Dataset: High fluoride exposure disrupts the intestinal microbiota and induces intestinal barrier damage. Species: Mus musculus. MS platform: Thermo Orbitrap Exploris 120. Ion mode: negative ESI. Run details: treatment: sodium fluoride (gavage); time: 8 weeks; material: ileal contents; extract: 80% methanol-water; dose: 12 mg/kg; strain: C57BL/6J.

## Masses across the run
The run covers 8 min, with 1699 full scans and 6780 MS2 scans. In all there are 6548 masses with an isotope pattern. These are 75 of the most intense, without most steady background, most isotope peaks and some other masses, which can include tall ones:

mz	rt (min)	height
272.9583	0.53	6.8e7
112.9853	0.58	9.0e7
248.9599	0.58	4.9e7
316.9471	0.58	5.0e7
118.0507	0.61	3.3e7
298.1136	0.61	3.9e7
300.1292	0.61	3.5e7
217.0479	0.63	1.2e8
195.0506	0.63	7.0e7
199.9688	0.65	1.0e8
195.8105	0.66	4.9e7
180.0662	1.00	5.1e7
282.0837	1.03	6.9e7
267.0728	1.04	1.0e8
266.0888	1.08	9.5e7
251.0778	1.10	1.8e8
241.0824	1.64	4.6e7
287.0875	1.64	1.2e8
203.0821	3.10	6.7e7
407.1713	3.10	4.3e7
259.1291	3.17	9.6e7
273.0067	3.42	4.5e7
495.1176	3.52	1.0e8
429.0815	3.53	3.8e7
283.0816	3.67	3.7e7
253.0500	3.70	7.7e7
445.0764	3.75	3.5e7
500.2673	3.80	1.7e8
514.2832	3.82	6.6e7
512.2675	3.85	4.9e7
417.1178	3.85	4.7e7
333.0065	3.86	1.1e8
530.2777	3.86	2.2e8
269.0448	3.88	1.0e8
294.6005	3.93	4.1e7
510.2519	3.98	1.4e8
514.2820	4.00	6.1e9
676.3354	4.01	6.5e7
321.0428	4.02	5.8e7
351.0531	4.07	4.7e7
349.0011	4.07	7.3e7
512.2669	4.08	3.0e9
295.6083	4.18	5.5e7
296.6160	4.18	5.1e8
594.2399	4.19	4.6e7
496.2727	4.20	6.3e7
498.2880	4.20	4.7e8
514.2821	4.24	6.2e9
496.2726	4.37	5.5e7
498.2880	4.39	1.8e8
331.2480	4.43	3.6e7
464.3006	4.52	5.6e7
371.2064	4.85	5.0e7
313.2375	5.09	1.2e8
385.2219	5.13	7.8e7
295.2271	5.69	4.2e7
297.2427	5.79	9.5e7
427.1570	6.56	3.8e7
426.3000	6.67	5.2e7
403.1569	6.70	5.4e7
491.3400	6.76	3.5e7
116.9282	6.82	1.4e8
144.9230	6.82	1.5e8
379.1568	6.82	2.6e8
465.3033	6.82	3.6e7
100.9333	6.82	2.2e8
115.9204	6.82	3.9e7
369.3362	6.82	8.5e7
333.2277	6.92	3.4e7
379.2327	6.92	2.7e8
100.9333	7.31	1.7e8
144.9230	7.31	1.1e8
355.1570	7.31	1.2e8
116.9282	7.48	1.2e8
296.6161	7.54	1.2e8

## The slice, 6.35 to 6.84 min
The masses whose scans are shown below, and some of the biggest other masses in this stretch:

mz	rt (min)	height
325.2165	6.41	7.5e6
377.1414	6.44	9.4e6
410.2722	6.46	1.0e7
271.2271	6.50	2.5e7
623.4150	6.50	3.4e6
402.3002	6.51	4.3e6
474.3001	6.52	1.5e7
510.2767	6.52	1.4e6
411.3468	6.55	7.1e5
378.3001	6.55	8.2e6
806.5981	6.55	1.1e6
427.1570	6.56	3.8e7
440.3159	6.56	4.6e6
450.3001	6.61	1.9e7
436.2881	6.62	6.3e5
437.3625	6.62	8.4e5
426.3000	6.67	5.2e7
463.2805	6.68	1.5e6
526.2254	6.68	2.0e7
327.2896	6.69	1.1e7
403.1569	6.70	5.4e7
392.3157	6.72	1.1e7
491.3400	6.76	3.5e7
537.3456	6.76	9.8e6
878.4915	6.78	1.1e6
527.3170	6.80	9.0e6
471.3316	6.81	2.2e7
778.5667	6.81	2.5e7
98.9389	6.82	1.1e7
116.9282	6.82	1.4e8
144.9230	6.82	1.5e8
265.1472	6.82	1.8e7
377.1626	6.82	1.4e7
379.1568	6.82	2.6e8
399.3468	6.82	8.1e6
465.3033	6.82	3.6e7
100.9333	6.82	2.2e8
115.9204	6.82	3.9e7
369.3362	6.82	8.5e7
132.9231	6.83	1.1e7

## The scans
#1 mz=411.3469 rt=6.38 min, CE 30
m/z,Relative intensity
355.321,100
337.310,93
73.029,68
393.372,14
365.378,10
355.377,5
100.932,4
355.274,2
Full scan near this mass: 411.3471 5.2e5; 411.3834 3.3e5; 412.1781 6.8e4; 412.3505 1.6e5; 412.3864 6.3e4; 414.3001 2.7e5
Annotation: Composition C25H47O4-; not identified further. Confidence 1.00. Class: Fatty Acyls.
Assigned peaks:
- 355.321 = C22H43O3- loss of C3H4O
- 337.310 = C22H41O2- loss of C3H6O2
- 73.029 = C3H5O2-

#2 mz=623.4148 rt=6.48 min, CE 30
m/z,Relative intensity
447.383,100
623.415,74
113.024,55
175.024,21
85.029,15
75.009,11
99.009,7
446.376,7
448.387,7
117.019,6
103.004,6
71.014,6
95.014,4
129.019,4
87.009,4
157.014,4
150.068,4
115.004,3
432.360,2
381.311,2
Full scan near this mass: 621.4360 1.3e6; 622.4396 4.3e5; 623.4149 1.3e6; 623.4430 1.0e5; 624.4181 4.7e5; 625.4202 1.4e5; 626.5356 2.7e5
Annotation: Composition C35H59O9-; not identified further. Confidence 0.99. Class: Prenol lipids.
Assigned peaks:
- 623.415 = precursor
- 447.383 = C29H51O3-
- 175.024 = C6H7O6-
- 129.019 = C5H5O4-
- 117.019 = C4H5O4-
- 113.024 = C5H5O3-
- 103.004 = C3H3O4-
- 99.009 = C4H3O3-
- 95.014 = C5H3O2-
- 87.009 = C3H3O3-
- 85.029 = C4H5O2-
- 75.009 = C2H3O3-
- 71.014 = C3H3O2-

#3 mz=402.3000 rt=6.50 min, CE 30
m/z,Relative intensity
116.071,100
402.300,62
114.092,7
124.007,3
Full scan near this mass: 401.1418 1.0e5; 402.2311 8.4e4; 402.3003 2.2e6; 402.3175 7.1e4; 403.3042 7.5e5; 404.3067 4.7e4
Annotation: Composition C25H40NO3-; not identified further. Confidence 0.98.
Assigned peaks:
- 402.300 = precursor
- 116.071 = C5H10NO2-
- 114.092 = C6H12NO-

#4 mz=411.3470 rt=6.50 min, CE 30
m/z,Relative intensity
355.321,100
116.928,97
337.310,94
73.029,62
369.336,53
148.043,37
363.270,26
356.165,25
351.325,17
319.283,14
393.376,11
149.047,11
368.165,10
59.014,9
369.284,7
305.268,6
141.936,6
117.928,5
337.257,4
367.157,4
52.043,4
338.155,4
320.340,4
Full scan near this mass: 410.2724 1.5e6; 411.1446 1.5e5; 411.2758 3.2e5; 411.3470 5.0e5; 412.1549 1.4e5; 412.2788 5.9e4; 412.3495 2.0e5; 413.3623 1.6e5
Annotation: Composition C25H47O4-; not identified further. Confidence 1.00.
Assigned peaks:
- 369.336 = C23H45O3- loss of C2H2O
- 355.321 = C22H43O3- loss of C3H4O
- 351.325 = C23H43O2- loss of C2H4O2
- 337.310 = C22H41O2- loss of C3H6O2
- 73.029 = C3H5O2-
- 59.014 = C2H3O2-

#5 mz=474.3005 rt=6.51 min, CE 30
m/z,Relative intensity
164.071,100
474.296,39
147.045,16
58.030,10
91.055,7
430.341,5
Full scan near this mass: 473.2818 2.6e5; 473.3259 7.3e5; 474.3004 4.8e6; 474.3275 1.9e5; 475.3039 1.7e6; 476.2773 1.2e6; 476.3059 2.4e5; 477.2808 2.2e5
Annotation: Composition C31H40NO3-; not identified further. Confidence 0.99. Class: Carboxylic acids and derivatives.
Assigned peaks:
- 474.296 = precursor
- 164.071 = C9H10NO2-
- 147.045 = C9H7O2-
- 91.055 = C7H7-
- 58.030 = C2H4NO-

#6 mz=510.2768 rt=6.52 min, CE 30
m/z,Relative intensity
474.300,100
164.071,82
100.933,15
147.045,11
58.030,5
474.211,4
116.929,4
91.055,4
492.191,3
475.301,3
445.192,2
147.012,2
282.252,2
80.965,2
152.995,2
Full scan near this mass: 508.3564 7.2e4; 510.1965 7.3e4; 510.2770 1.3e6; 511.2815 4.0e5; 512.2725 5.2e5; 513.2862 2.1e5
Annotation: Composition C31H41ClNO3-; not identified further. Confidence 0.97. Class: Carboxylic acids and derivatives. This ion alone may not settle the call.
Assigned peaks:
- 474.300 = C31H40NO3- loss of HCl
- 164.071 = C9H10NO2-
- 147.045 = C9H7O2-
- 58.030 = C2H4NO-

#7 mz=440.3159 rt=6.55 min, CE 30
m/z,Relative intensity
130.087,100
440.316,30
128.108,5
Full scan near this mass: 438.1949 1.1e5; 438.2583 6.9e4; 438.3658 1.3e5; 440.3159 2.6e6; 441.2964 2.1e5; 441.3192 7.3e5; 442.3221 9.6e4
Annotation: Ion C28H42NO3-, likely [M-H]- of C28H43NO3; structure open. Confidence 0.95.
Assigned peaks:
- 440.316 = precursor
- 130.087 = C6H12NO2-
- 128.108 = C7H14NO-

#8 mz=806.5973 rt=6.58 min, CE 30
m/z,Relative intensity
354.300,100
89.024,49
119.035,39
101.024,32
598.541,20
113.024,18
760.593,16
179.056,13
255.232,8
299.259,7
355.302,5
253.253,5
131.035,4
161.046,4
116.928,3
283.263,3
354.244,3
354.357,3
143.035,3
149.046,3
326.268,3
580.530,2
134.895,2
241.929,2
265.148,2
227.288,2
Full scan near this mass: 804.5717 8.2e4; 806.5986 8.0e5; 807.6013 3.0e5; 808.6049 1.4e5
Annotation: Composition C43H84NO12-; not identified further. Confidence 0.97.
Assigned peaks:
- 760.593 = C42H82NO10- loss of CH2O2
- 598.541 = C36H72NO5-
- 354.300 = C21H40NO3-
- 299.259 = C18H35O3-
- 255.232 = C16H31O2-
- 253.253 = C17H33O-
- 179.056 = C6H11O6-
- 119.035 = C4H7O4-
- 113.024 = C5H5O3-
- 101.024 = C4H5O3-
- 89.024 = C3H5O3-

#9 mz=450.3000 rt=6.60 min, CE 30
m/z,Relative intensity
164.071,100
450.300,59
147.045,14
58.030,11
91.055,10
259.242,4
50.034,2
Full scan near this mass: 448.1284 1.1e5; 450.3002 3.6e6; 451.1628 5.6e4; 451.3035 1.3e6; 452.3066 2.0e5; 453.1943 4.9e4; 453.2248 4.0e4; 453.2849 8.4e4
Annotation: Composition C29H40NO3-; not identified further. Confidence 0.98. Class: Carboxylic acids and derivatives.
Assigned peaks:
- 450.300 = precursor
- 164.071 = C9H10NO2-
- 147.045 = C9H7O2-
- 91.055 = C7H7-
- 58.030 = C2H4NO-

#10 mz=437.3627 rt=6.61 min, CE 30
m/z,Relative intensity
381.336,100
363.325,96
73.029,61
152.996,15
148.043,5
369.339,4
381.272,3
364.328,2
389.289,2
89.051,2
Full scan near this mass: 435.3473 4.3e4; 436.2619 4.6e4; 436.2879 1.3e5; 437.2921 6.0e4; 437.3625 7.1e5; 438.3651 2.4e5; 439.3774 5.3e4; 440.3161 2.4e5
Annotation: Composition C27H49O4-; not identified further. Confidence 1.00. Class: Fatty Acyls.
Assigned peaks:
- 381.336 = C24H45O3- loss of C3H4O
- 363.325 = C24H43O2- loss of C3H6O2
- 73.029 = C3H5O2-

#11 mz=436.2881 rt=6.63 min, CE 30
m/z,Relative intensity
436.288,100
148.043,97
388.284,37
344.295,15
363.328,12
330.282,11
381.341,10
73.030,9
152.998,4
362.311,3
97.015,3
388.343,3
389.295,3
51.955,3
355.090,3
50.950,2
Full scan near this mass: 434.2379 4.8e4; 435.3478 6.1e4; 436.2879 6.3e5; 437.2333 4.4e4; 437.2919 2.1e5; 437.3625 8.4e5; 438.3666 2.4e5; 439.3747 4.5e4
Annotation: Ion C25H42NO3S-, likely [M-H]- of C25H43NO3S; structure open. Confidence 0.94. Class: Carboxylic acids and derivatives.
Assigned peaks:
- 436.288 = precursor
- 388.284 = C24H38NO3- loss of CH4S
- 344.295 = C23H38NO- loss of C2H4O2S
- 148.043 = C5H10NO2S-
- 73.030 = C3H5O2-

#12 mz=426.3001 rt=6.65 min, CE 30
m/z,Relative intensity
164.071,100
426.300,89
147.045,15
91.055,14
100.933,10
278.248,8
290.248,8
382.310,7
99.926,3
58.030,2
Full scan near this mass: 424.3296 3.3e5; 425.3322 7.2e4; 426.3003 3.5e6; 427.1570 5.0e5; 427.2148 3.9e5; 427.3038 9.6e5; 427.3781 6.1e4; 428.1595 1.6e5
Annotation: Composition C27H40NO3-; not identified further. Confidence 1.00. Class: Carboxylic acids and derivatives.
Assigned peaks:
- 426.300 = precursor
- 382.310 = C26H40NO- loss of CO2
- 290.248 = C19H32NO-
- 278.248 = C18H32NO-
- 164.071 = C9H10NO2-
- 147.045 = C9H7O2-
- 91.055 = C7H7-

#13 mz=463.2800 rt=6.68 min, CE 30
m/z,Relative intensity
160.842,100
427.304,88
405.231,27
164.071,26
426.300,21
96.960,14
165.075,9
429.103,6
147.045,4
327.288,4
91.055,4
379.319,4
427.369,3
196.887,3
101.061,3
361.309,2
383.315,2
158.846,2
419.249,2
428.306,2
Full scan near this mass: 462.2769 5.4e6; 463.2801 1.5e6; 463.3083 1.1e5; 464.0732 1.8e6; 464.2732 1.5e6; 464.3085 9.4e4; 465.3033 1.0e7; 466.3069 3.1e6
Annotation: Composition C27H41ClNO3-; not identified further. The selected precursor is its M+1 isotope peak. The spectrum may be mixed.

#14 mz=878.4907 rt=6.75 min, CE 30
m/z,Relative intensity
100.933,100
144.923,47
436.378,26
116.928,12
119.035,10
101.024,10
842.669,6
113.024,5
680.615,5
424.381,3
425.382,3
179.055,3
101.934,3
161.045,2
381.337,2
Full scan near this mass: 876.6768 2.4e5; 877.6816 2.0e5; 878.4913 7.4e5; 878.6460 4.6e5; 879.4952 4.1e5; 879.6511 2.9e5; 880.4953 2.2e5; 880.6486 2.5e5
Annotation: Low-mass fragments fit 119.035 C4H7O4-, 113.024 C5H5O3-, 101.024 C4H5O3-. Formula: undetermined. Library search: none.

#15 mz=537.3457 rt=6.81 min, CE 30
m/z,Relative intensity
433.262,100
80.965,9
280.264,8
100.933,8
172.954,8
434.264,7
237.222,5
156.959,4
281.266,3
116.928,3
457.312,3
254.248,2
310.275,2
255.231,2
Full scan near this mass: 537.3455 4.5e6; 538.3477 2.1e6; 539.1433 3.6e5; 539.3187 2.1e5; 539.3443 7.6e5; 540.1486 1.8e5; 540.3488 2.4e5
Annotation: Tentative formulas, best first: C27H53O8S- 0.16. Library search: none.

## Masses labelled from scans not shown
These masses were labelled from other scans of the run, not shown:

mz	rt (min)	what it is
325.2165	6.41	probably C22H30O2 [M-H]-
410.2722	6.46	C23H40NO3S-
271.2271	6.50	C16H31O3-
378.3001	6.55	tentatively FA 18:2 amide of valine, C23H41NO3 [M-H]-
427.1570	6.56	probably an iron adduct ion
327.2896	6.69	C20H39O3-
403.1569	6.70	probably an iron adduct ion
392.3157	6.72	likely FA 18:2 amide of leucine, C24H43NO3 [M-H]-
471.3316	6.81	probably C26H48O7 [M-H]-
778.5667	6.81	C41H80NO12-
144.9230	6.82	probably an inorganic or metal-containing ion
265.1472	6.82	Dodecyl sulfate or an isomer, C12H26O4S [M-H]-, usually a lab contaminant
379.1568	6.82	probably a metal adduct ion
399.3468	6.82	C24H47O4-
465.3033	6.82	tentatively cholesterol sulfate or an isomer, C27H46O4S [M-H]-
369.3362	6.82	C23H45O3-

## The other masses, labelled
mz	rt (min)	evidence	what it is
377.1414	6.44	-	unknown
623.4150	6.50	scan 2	C35H59O9-
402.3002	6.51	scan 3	C25H40NO3-
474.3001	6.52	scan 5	C31H40NO3-
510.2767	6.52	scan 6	probably C31H41ClNO3-
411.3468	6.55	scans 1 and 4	C25H47O4-
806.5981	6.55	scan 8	C43H84NO12-
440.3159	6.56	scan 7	probably C28H43NO3 [M-H]-
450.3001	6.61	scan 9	C29H40NO3-
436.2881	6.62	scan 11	probably C25H43NO3S [M-H]-
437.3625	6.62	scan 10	C27H49O4-
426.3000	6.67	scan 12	C27H40NO3-
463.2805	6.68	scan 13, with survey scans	probably an isotope peak of 462.2769
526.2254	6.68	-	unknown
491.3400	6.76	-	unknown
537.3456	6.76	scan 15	unknown
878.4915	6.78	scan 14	unknown
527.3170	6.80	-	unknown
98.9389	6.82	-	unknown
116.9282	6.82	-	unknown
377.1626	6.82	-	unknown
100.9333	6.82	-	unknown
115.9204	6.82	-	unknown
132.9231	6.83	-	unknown